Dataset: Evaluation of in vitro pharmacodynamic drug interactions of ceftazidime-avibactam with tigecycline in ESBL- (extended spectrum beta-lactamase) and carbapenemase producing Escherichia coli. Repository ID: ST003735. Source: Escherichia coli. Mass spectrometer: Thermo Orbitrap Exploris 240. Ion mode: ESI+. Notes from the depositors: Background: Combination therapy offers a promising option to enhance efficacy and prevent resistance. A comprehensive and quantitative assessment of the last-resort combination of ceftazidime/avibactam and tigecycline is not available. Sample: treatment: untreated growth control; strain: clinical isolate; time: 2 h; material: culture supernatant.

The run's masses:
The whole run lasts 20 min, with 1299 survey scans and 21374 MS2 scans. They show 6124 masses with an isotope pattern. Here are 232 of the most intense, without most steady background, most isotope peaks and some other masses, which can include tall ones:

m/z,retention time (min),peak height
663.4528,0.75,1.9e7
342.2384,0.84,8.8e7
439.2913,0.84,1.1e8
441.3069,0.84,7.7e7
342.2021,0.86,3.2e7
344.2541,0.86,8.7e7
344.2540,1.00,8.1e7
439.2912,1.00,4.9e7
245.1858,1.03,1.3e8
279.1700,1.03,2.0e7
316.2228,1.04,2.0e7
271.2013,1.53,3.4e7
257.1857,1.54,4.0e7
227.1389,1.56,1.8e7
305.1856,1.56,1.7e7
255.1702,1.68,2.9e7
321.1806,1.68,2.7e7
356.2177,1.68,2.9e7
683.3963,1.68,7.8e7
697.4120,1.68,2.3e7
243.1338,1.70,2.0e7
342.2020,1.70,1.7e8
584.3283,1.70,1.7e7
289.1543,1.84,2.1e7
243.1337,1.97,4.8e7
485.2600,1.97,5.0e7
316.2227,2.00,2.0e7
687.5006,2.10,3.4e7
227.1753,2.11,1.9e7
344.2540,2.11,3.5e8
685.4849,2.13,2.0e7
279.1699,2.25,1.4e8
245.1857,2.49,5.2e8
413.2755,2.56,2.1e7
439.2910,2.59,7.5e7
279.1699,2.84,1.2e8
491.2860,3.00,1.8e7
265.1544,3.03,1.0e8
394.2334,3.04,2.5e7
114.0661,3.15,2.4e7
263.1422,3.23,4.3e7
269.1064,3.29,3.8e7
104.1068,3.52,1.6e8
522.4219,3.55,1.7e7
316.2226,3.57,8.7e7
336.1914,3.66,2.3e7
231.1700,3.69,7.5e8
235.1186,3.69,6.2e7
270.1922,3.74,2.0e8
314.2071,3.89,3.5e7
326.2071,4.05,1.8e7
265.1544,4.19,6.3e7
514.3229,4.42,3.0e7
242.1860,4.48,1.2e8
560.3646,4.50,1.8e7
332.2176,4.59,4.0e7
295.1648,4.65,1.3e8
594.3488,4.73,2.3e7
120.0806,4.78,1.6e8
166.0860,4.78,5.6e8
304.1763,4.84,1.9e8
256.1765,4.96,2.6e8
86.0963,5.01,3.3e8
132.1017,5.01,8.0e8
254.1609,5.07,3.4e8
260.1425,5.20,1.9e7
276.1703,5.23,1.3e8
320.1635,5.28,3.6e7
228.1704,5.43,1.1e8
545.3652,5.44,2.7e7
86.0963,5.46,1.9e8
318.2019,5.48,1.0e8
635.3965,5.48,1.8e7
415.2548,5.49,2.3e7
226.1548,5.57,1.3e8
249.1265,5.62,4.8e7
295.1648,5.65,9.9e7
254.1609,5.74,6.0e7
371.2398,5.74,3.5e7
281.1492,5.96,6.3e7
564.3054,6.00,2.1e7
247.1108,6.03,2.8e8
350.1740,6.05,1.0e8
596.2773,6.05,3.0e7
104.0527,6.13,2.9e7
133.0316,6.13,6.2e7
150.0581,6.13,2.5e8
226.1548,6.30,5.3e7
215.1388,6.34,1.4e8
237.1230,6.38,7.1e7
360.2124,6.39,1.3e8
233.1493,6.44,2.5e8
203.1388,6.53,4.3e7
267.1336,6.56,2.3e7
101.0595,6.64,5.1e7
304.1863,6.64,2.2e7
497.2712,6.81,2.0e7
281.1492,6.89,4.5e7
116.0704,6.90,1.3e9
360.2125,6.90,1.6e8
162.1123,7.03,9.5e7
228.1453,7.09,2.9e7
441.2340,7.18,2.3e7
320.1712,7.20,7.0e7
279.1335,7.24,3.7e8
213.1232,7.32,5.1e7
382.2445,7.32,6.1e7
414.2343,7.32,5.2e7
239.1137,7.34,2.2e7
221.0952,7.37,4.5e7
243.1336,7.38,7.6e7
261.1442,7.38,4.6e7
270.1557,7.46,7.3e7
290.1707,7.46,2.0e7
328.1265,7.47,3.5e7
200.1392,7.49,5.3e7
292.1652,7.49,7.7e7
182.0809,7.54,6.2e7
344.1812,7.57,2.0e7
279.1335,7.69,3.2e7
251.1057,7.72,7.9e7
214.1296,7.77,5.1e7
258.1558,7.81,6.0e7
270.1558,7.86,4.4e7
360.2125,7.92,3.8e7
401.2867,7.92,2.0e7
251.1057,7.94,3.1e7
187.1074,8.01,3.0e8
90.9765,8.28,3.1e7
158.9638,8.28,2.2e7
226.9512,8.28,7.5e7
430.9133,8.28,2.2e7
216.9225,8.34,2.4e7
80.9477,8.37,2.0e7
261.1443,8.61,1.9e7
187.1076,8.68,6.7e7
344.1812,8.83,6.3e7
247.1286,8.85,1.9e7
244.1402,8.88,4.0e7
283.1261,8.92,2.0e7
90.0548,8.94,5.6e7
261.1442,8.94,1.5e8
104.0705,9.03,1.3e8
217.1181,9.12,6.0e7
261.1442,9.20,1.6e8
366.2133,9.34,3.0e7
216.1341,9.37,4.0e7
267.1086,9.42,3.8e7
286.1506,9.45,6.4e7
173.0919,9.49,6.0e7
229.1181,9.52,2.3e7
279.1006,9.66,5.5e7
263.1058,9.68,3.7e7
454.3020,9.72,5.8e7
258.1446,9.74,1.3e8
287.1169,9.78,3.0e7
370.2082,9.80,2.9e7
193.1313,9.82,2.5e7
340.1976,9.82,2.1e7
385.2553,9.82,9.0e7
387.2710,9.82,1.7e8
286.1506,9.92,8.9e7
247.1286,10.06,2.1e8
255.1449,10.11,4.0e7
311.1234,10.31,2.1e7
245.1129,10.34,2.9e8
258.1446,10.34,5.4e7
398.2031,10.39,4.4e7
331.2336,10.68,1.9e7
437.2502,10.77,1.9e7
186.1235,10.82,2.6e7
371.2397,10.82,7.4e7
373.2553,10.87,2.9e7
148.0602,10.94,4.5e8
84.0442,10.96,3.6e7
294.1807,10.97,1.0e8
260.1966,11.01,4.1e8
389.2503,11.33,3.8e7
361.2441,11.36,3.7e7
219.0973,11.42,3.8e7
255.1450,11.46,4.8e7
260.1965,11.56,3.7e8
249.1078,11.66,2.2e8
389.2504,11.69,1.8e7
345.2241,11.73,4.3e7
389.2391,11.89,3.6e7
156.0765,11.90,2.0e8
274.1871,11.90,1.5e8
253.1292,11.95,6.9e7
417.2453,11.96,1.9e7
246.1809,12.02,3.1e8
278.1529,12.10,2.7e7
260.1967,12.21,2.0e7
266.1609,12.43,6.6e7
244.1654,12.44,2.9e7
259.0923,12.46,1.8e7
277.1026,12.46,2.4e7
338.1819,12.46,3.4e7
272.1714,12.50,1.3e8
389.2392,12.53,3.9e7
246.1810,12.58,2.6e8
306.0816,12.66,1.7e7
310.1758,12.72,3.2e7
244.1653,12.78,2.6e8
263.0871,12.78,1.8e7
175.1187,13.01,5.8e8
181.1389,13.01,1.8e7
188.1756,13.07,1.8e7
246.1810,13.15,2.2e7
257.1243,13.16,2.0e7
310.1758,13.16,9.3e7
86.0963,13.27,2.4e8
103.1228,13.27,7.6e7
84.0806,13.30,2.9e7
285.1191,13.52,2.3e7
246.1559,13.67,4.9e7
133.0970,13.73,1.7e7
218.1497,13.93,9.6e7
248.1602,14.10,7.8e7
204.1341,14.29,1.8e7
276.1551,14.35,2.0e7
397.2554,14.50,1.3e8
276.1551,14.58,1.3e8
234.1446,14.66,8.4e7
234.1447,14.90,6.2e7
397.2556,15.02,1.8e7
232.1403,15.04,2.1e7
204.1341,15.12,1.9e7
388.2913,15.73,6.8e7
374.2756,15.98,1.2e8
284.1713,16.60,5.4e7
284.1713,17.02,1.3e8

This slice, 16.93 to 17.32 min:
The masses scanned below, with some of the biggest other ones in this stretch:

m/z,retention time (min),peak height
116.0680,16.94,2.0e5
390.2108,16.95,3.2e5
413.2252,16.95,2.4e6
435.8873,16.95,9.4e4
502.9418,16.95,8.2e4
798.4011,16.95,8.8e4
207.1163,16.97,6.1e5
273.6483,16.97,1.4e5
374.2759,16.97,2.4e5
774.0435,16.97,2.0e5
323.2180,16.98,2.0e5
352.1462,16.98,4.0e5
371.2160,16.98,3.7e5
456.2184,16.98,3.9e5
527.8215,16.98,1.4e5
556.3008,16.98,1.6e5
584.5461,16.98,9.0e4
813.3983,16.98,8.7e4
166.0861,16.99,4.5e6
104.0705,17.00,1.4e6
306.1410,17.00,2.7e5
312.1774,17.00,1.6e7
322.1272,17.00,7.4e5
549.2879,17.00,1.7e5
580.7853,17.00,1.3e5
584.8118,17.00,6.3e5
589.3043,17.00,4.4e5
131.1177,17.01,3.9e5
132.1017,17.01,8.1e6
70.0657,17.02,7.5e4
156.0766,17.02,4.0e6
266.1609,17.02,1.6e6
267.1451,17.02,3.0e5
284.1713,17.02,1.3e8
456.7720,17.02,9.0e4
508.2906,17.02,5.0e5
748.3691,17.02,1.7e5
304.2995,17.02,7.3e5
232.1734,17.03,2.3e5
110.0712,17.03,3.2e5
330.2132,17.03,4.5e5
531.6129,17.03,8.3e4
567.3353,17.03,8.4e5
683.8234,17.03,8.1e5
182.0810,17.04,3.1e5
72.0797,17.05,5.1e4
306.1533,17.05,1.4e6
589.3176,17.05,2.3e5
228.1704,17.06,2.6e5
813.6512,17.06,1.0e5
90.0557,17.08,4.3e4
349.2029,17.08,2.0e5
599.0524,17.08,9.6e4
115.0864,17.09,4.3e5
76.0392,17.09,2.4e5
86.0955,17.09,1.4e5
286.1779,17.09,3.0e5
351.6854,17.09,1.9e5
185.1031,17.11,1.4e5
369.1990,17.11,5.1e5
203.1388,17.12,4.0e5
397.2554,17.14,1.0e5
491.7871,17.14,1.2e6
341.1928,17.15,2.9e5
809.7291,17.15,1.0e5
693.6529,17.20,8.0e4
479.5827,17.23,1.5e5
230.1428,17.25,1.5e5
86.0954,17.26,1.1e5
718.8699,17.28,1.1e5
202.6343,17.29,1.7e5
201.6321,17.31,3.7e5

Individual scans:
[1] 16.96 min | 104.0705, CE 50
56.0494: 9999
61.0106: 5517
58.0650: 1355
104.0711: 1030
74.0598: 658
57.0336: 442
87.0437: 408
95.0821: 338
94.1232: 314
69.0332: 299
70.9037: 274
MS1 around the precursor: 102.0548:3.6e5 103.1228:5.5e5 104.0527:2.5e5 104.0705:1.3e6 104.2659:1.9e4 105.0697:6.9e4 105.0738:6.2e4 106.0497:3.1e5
Likely formula C4H9NO2 ([M+H]+, ion C4H10NO2+).
Assigned peaks:
- 104.0711: C4H10NO2+ precursor
- 87.0437: C4H7O2+ loss of NH3
- 74.0598: C3H8NO+ loss of CH2O
- 58.0650: C3H8N+ loss of CH2O2
- 57.0336: C3H5O+ loss of CH5NO
- 56.0494: C3H6N+ loss of CH4O2
Ranked candidates for C4H9NO2 [M+H]+:
- 0.11 (3-aminooxetan-3-yl)methanol, NC1(CO)COC1
- 0.89 other

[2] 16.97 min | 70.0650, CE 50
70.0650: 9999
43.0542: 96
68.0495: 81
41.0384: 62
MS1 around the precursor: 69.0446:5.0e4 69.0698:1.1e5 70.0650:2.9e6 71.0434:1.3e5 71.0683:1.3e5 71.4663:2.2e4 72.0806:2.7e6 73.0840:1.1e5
Ion formula C4H8N+; adduct and structure open.
Assigned peaks:
- 70.0650: C4H8N+ precursor
- 43.0542: C3H7+ loss of HCN
- 41.0384: C3H5+ loss of CH3N

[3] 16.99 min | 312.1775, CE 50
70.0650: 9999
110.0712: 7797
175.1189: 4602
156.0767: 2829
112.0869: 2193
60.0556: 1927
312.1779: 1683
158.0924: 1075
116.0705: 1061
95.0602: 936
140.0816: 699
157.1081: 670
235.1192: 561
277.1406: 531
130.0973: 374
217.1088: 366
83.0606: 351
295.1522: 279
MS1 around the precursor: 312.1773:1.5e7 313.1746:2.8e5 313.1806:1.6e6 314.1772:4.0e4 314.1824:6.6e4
[M+H]+ of C12H21N7O3; a weak lead is arginylhistidine, N=C(N)NCCCC(N)C(=O)NC(Cc1cnc[nH]1)C(=O)O or something close to it. Class: Carboxylic acids and derivatives.
Assigned peaks:
- 312.1779: C12H22N7O3+ precursor
- 277.1406: C12H17N6O2+ loss of H2O + NH3
- 235.1192: C11H15N4O2+ loss of CH7N3O
- 175.1189: C6H15N4O2+
- 158.0924: C6H12N3O2+
- 157.1081: C6H13N4O+
- 156.0767: C6H10N3O2+
- 140.0816: C6H10N3O+
- 116.0705: C5H10NO2+
- 112.0869: C5H10N3+
- 110.0712: C5H8N3+
- 95.0602: C5H7N2+
- 70.0650: C4H8N+
Ranked candidates for C12H21N7O3 [M+H]+:
- 0.32 arginylhistidine, N=C(N)NCCCC(N)C(=O)NC(Cc1cnc[nH]1)C(=O)O
- 0.05 histidylarginine, NC(N)=NCCCC(NC(=O)C(N)Cc1cnc[nH]1)C(=O)O
- 0.63 other

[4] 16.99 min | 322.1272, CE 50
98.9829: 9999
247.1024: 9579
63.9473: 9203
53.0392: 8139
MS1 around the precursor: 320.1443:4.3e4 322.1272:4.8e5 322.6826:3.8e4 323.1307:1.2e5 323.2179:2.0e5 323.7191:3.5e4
Ion formula C12H21KN5O3+; adduct and structure open. Another ion of the same compound would help confirm this.

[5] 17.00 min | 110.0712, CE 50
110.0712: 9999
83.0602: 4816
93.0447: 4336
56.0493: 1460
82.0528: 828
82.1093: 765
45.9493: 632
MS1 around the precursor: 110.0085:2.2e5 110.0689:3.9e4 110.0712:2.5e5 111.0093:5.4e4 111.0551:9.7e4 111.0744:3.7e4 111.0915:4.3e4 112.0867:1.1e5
Comes out with scan 3, which has this ion among its fragments, so it may be a piece broken off in the ion source. From this scan alone: Ion formula C5H8N3+; adduct and structure open. Possibly formed in the source.
Assigned peaks:
- 110.0712: C5H8N3+ precursor
- 93.0447: C5H5N2+ loss of NH3
- 83.0602: C4H7N2+ loss of HCN
- 56.0493: C3H6N+ loss of C2H2N2

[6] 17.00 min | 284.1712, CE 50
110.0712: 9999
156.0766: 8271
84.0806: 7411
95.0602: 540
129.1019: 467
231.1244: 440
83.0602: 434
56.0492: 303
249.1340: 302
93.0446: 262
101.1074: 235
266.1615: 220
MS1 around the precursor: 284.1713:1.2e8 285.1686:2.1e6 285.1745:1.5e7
Elutes with scan 4, and the two masses fit one molecule, C12H21N5O3, as [M+K]+ there and [M+H]+ here. Likely lysylhistidine, NCCCCC(N)C(=O)NC(Cc1cnc[nH]1)C(=O)O or a close isomer (C12H21N5O3, [M+H]+). Class: Carboxylic acids and derivatives.
Assigned peaks:
- 231.1244: C12H15N4O+ loss of 2 H2O + NH3
- 156.0766: C6H10N3O2+
- 129.1019: C6H13N2O+
- 110.0712: C5H8N3+
- 95.0602: C5H7N2+
- 84.0806: C5H10N+
- 83.0602: C4H7N2+

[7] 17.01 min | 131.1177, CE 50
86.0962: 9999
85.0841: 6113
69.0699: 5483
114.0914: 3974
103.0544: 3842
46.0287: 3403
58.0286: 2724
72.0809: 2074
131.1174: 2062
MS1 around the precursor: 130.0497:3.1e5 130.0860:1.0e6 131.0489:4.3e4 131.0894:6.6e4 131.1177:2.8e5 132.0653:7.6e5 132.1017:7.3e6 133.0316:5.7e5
Likely formula C6H14N2O ([M+H]+, ion C6H15N2O+). Class: Carboxylic acids and derivatives.
Assigned peaks:
- 131.1174: C6H15N2O+ precursor
- 114.0914: C6H12NO+ loss of NH3
- 86.0962: C5H12N+ loss of CH3NO
- 72.0809: C4H10N+ loss of C2H5NO
- 69.0699: C5H9+ loss of CH6N2O
- 58.0286: C2H4NO+ loss of C4H11N
- 46.0287: CH4NO+ loss of C5H11N
Ranked candidates for C6H14N2O [M+H]+:
- 0.45 N-(5-aminopentyl)formamide, NCCCCCNC=O
- 0.55 other

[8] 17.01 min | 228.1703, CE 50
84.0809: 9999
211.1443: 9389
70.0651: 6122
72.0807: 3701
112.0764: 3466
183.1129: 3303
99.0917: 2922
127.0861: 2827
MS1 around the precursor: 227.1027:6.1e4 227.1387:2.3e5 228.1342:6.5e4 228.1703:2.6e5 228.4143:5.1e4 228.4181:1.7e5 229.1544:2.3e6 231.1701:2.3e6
Ion formula C11H22N3O2+; adduct and structure open.
Assigned peaks:
- 211.1443: C11H19N2O2+ loss of NH3
- 183.1129: C9H15N2O2+ loss of C2H7N
- 127.0861: C6H11N2O+
- 112.0764: C6H10NO+
- 99.0917: C5H11N2+
- 84.0809: C5H10N+
- 72.0807: C4H10N+
- 70.0651: C4H8N+

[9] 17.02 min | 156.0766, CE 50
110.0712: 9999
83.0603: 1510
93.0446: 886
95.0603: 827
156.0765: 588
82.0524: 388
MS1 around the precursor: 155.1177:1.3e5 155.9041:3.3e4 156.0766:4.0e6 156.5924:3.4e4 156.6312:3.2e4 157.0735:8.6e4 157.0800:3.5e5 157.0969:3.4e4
Appears at about the same time as scan 6, which has this ion among its fragments, so it may be a piece broken off in the ion source. From this scan alone: histidine, C6H9N3O2, [M+H]+, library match (level 2). SMILES NC(Cc1cnc[nH]1)C(=O)O.
Assigned peaks:
- 156.0765: C6H10N3O2+ precursor
- 110.0712: C5H8N3+ histidine immonium
- 95.0603: C5H7N2+ loss of CH3NO2
- 93.0446: C5H5N2+ loss of CH5NO2
- 83.0603: C4H7N2+ (*Cc1cnc[nH]1)

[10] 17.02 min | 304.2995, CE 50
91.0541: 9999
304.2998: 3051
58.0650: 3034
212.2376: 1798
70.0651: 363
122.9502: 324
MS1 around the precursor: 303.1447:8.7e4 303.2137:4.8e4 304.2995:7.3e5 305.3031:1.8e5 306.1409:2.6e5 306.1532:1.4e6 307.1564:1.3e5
Ion formula C21H38N+; adduct and structure open.
Assigned peaks:
- 304.2998: C21H38N+ precursor
- 212.2376: C14H30N+ loss of C7H8
- 91.0541: C7H7+
- 58.0650: C3H8N+

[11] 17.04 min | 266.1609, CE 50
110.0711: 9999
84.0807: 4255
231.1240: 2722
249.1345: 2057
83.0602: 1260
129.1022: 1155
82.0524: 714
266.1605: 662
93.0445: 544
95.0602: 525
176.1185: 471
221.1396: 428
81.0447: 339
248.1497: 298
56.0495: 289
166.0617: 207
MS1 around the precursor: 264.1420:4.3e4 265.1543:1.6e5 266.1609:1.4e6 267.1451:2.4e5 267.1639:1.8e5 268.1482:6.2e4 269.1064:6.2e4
Comes out with scan 6, and together they fit one molecule, C12H21N5O3, as [M+H]+ there and [M+H-H2O]+ here. The ion is then C12H20N5O2+.
Assigned peaks:
- 266.1605: C12H20N5O2+ precursor
- 249.1345: C12H17N4O2+ loss of NH3
- 231.1240: C12H15N4O+ loss of H2O + NH3
- 176.1185: C10H14N3+ loss of C2H6N2O2
- 129.1022: C6H13N2O+
- 110.0711: C5H8N3+
- 95.0602: C5H7N2+
- 93.0445: C5H5N2+
- 84.0807: C5H10N+
- 83.0602: C4H7N2+

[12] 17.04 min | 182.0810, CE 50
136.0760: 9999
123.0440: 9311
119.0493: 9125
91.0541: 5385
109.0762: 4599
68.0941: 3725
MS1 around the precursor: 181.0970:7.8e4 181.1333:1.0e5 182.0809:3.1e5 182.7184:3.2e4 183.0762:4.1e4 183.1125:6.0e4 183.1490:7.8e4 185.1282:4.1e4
Tyrosine, NC(Cc1ccc(O)cc1)C(=O)O; C9H11NO3, [M+H]+. No standard was run. Class: Carboxylic acids and derivatives.
Assigned peaks:
- 136.0760: C8H10NO+ tyrosine immonium
- 123.0440: C7H7O2+ loss of C2H5NO
- 119.0493: C8H7O+ loss of CH5NO2
- 91.0541: C7H7+ benzyl/tropylium
Ranked candidates for C9H11NO3 [M+H]+:
- 0.92 Tyrosine, NC(Cc1ccc(O)cc1)C(=O)O
- 0.08 other

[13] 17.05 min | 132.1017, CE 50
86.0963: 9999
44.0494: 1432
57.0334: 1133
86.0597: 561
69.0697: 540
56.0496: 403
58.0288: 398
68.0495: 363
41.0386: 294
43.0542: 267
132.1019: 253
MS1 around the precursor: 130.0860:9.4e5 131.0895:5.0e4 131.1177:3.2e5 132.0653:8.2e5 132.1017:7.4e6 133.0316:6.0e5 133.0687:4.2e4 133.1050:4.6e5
Tentative: Leucine (C6H13NO2, [M+H]+), CC(C)CC(N)C(=O)O, or a close isomer. Could also be Norleucine (CCCCC(N)C(=O)O). (Organic acids and derivatives > Carboxylic acids and derivatives).
Assigned peaks:
- 132.1019: C6H14NO2+ precursor
- 86.0963: C5H12N+ loss of CH2O2
- 69.0697: C5H9+ loss of CH5NO2
- 44.0494: C2H6N+ loss of C4H8O2
- 43.0542: C3H7+ loss of C3H7NO2
- 41.0386: C3H5+ loss of C3H9NO2

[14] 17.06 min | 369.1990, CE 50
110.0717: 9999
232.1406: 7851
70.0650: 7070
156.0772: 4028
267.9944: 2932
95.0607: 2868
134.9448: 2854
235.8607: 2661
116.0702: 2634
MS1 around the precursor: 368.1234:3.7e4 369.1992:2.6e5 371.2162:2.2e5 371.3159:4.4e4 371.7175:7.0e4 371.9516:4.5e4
Likely formula C14H24N8O4 ([M+H]+, ion C14H25N8O4+). Class: Polypeptides.
Assigned peaks:
- 232.1406: C8H18N5O3+
- 156.0772: C6H10N3O2+
- 116.0702: C5H10NO2+
- 110.0717: C5H8N3+
- 95.0607: C5H7N2+
- 70.0650: C4H8N+
Ranked candidates for C14H24N8O4 [M+H]+:
- 0.14 NCC(=O)NC(CCCN=C(N)N)C(=O)NC(Cc1cnc[nH]1)C(=O)O
- 0.09 NC(N)=NCCCC(N)C(=O)NCC(=O)NC(Cc1cnc[nH]1)C(=O)O
- 0.77 other

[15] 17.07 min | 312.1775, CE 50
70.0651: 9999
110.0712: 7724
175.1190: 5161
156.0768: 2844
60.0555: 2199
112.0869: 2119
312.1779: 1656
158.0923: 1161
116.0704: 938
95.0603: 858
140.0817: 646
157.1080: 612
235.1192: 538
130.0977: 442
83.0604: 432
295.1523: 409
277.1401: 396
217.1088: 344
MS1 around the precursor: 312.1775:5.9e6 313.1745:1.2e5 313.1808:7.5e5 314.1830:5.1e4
[M+H]+ of C12H21N7O3; a weak lead is arginylhistidine, N=C(N)NCCCC(N)C(=O)NC(Cc1cnc[nH]1)C(=O)O or something close to it. Class: Carboxylic acids and derivatives.
Assigned peaks:
- 312.1779: C12H22N7O3+ precursor
- 235.1192: C11H15N4O2+ loss of CH7N3O
- 175.1190: C6H15N4O2+
- 158.0923: C6H12N3O2+
- 157.1080: C6H13N4O+
- 156.0768: C6H10N3O2+
- 140.0817: C6H10N3O+
- 130.0977: C5H12N3O+
- 116.0704: C5H10NO2+
- 112.0869: C5H10N3+
- 110.0712: C5H8N3+
- 95.0603: C5H7N2+
- 83.0604: C4H7N2+
- 70.0651: C4H8N+
Ranked candidates for C12H21N7O3 [M+H]+:
- 0.32 arginylhistidine, N=C(N)NCCCC(N)C(=O)NC(Cc1cnc[nH]1)C(=O)O
- 0.05 histidylarginine, NC(N)=NCCCC(NC(=O)C(N)Cc1cnc[nH]1)C(=O)O
- 0.63 other

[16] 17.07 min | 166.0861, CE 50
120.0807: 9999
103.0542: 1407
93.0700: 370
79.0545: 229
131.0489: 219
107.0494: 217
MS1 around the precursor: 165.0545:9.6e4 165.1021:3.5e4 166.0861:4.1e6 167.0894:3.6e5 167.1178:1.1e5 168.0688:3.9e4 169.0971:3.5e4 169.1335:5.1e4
Phenylalanine, C9H11NO2, [M+H]+, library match (level 2). SMILES NC(Cc1ccccc1)C(=O)O. (Carboxylic acids and derivatives).
Assigned peaks:
- 131.0489: C9H7O+ loss of H2O + NH3
- 120.0807: C8H10N+ loss of CH2O2
- 107.0494: C7H7O+ loss of C2H5NO
- 103.0542: C8H7+ loss of CH5NO2
- 93.0700: C7H9+ loss of C2H3NO2
- 79.0545: C6H7+ loss of C3H5NO2

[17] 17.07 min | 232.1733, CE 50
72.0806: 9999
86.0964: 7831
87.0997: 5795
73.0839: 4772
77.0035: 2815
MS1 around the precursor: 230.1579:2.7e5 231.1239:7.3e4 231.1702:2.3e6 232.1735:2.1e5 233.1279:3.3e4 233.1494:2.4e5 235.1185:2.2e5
[M+H]+ of C11H22N2O3; a weak lead is ValylIsoleucine, CCC(C)C(NC(=O)C(N)C(C)C)C(=O)O or something close to it. Class: Carboxylic acids and derivatives. What was isolated is the M+1 isotope of that ion.

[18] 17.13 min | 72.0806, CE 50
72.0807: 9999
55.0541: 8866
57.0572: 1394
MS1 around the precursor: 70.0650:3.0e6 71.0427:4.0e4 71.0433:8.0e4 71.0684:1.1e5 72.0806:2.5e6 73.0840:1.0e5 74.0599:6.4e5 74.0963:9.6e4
Ion formula C4H10N+; adduct and structure open.
Assigned peaks:
- 72.0807: C4H10N+ precursor
- 55.0541: C4H7+ loss of NH3

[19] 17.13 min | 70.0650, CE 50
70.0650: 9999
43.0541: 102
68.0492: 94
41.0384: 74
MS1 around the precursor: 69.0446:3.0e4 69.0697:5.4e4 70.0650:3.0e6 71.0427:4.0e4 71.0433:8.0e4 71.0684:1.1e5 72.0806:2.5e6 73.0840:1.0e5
Comes out with scan 3, whose fragments include this mass, so it may be a piece broken off in the ion source. Without that clue: Ion formula C4H8N+; adduct and structure open.
Assigned peaks:
- 70.0650: C4H8N+ precursor
- 43.0541: C3H7+ loss of HCN
- 41.0384: C3H5+ loss of CH3N

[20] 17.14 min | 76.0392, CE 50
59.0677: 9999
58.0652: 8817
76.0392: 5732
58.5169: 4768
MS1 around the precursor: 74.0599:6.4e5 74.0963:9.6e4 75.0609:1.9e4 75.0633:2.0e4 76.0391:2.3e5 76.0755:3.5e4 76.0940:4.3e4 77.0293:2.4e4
Tentative composition C2H6NO2+. Some main peaks are unassigned, so the spectrum may be mixed.

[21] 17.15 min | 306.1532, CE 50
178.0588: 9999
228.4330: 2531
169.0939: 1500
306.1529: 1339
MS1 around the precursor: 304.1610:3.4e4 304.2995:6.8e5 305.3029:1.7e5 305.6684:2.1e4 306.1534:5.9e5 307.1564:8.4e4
Comes out with scan 6, and the two masses fit one molecule, C12H21N5O3, as [M+H]+ there and [M+Na]+ here. That would make the ion C12H21N5NaO3+.
Assigned peaks:
- 306.1529: C12H21N5NaO3+ precursor
- 178.0588: C6H9N3NaO2+
- 169.0939: C6H14N2NaO2+

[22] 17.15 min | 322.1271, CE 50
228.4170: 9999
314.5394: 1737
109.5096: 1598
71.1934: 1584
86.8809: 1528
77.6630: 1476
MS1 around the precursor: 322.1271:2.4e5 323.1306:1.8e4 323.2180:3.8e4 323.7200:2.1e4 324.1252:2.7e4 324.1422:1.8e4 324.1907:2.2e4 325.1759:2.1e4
Elutes with scan 6, and the two masses fit one molecule, C12H21N5O3, as [M+H]+ there and [M+K]+ here. So this ion is probably C12H21KN5O3+.

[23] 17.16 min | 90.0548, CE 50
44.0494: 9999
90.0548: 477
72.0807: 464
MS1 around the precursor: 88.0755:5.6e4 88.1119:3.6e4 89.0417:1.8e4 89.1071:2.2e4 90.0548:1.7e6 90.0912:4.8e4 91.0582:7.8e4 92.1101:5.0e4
[M+H]+ of C3H7NO2; best candidate, uncertain: Alanine, CC(N)C(=O)O. Class: Carboxylic acids and derivatives.
Assigned peaks:
- 90.0548: C3H8NO2+ precursor
- 44.0494: C2H6N+ loss of CH2O2
Ranked candidates for C3H7NO2 [M+H]+:
- 0.51 Alanine, CC(N)C(=O)O
- 0.13 Sarcosine, CNCC(=O)O
- 0.36 other

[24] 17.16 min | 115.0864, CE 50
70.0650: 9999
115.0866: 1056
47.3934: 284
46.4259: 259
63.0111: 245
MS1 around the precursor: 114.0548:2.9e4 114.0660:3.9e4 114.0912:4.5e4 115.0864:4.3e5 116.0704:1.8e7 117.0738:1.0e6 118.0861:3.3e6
Ion formula C5H11N2O+; adduct and structure open. A better scan would help confirm this.
Assigned peaks:
- 115.0866: C5H11N2O+ precursor
- 70.0650: C4H8N+ loss of CH3NO

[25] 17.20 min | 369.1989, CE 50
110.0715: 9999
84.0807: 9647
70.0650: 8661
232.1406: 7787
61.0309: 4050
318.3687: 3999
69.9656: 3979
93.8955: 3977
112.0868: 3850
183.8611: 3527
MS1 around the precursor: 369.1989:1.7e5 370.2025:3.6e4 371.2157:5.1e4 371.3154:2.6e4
Likely formula C14H24N8O4 ([M+H]+, ion C14H25N8O4+).
Assigned peaks:
- 232.1406: C8H18N5O3+
- 112.0868: C5H10N3+
- 110.0715: C5H8N3+
- 84.0807: C5H10N+
- 70.0650: C4H8N+
Ranked candidates for C14H24N8O4 [M+H]+:
- 0.06 NCC(=O)NC(CCCN=C(N)N)C(=O)NC(Cc1cnc[nH]1)C(=O)O
- 0.04 NC(N)=NCCCC(N)C(=O)NCC(=O)NC(Cc1cnc[nH]1)C(=O)O
- 0.90 other

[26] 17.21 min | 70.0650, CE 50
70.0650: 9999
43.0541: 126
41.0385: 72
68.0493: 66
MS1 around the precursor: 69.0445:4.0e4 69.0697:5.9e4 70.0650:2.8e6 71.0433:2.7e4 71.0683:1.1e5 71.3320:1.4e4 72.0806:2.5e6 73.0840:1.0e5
This mass peaks at the same time as that of scan 3, whose fragments include this mass, so it may be a piece broken off in the ion source. From this scan alone: Ion formula C4H8N+; adduct and structure open.
Assigned peaks:
- 70.0650: C4H8N+ precursor
- 43.0541: C3H7+ loss of HCN
- 41.0385: C3H5+ loss of CH3N

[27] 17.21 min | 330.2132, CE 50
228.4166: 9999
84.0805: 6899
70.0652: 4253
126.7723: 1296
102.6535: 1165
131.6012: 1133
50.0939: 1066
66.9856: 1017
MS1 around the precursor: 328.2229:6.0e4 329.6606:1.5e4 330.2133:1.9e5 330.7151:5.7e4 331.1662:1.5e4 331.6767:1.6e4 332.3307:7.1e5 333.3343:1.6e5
Tentative composition C14H28N5O4+. A better scan would help confirm this. Some main peaks are unassigned, so the spectrum may be mixed.

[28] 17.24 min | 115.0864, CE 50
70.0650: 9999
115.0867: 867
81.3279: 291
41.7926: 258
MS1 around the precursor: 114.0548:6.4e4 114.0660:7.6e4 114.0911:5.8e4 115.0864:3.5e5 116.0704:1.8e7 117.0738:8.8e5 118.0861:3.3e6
Ion formula C5H11N2O+; adduct and structure open. Class: Carboxylic acids and derivatives. A better scan would help confirm this.
Assigned peaks:
- 115.0867: C5H11N2O+ precursor
- 70.0650: C4H8N+ loss of CH3NO

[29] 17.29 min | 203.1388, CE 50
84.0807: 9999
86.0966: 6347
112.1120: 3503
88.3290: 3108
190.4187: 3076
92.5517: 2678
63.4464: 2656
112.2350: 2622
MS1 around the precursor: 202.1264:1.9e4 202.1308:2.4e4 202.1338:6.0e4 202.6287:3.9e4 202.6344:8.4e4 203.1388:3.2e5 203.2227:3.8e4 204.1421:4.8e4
Ion formula C9H19N2O3+; adduct and structure open.
Assigned peaks:
- 112.1120: C7H14N+ loss of C2H5NO3
- 86.0966: C5H12N+
- 84.0807: C5H10N+

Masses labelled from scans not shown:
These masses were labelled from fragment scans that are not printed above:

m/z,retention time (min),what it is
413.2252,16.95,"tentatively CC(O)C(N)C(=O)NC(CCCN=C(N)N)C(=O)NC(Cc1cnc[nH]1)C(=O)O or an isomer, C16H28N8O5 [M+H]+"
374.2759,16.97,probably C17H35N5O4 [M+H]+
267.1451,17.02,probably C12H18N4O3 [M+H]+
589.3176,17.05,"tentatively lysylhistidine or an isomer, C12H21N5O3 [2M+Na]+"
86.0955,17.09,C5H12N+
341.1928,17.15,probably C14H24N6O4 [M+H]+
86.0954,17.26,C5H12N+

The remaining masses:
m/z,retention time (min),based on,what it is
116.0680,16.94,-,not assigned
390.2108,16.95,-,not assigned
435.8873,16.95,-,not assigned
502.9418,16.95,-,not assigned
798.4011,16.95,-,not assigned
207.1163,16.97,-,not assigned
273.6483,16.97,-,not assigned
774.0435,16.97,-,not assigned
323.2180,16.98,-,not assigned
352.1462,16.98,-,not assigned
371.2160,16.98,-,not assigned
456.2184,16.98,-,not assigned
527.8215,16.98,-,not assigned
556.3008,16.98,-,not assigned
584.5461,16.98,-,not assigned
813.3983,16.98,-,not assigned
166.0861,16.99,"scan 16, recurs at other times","putatively Phenylalanine, C9H11NO2 [M+H]+ (perhaps background, or a peak's tail)"
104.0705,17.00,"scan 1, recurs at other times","probably C4H9NO2 [M+H]+ (perhaps background, or a peak's tail)"
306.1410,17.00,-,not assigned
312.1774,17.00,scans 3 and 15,"tentatively arginylhistidine or an isomer, C12H21N7O3 [M+H]+"
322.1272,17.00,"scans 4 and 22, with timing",probably [M+K]+ of the molecule that gives 284.1713 (likely lysylhistidine or an isomer)
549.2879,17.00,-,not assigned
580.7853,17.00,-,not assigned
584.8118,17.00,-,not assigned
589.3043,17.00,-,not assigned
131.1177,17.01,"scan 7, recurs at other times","probably C6H14N2O [M+H]+ (perhaps background, or a peak's tail)"
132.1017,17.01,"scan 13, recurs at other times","tentatively Leucine or an isomer, C6H13NO2 [M+H]+ (perhaps background, or a peak's tail)"
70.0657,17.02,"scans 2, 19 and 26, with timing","C4H8N+, probably an in-source fragment of the molecule that gives 312.1774 (tentatively arginylhistidine or an isomer)"
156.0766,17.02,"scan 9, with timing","putatively histidine, C6H9N3O2 [M+H]+, though it may just be an in-source fragment of the molecule that gives 284.1713 (likely lysylhistidine or an isomer)"
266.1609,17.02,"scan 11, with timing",probably [M+H-H2O]+ of the molecule that gives 284.1713 (likely lysylhistidine or an isomer)
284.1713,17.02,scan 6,"likely lysylhistidine or an isomer, C12H21N5O3 [M+H]+"
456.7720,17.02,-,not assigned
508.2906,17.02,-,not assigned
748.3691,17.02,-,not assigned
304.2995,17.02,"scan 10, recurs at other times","C21H38N+ (perhaps background, or a peak's tail)"
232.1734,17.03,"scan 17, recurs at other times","perhaps an isotope peak of C11H23N2O3+ (perhaps background, or a peak's tail)"
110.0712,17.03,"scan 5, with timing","C5H8N3+, probably an in-source fragment of the molecule that gives 284.1713 (likely lysylhistidine or an isomer)"
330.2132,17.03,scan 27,tentatively C14H28N5O4+ (the spectrum may be mixed)
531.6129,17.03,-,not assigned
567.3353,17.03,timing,probably [2M+H]+ of the molecule that gives 589.3176 (tentatively lysylhistidine or an isomer)
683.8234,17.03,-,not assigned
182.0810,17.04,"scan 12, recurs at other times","Tyrosine, C9H11NO3 [M+H]+ (perhaps background, or a peak's tail)"
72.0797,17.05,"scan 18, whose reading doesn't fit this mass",not assigned
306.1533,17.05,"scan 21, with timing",probably [M+Na]+ of the molecule that gives 284.1713 (likely lysylhistidine or an isomer)
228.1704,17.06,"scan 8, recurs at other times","C11H22N3O2+ (perhaps background, or a peak's tail)"
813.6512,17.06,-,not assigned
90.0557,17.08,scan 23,"tentatively Alanine, C3H7NO2 [M+H]+"
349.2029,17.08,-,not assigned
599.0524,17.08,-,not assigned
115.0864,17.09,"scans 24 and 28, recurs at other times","probably C5H11N2O+ (perhaps background, or a peak's tail)"
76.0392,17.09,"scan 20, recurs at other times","tentatively C2H6NO2+ (the spectrum may be mixed) (perhaps background, or a peak's tail)"
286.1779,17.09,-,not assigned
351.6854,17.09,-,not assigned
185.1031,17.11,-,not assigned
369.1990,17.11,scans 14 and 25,probably C14H24N8O4 [M+H]+
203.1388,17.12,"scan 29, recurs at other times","C9H19N2O3+ (perhaps background, or a peak's tail)"
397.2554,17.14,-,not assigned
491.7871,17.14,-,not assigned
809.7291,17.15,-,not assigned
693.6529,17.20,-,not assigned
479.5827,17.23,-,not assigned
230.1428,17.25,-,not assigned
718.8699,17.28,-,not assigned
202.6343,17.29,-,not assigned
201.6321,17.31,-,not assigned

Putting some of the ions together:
- At 17.00 min, 2 masses probably come from one molecule, tentatively arginylhistidine or an isomer (C12H21N7O3): 312.1774 [M+H]+ and 70.0657 fragment.
- At 17.02 min, 5 masses probably come from one molecule, likely lysylhistidine or an isomer (C12H21N5O3): 284.1713 [M+H]+, 306.1533 [M+Na]+, 322.1272 [M+K]+, 266.1609 [M+H-H2O]+ and 110.0712 fragment.
- At 17.05 min, 2 masses probably come from one molecule, tentatively lysylhistidine or an isomer (C12H21N5O3): 589.3176 [2M+Na]+ and 567.3353 [2M+H]+.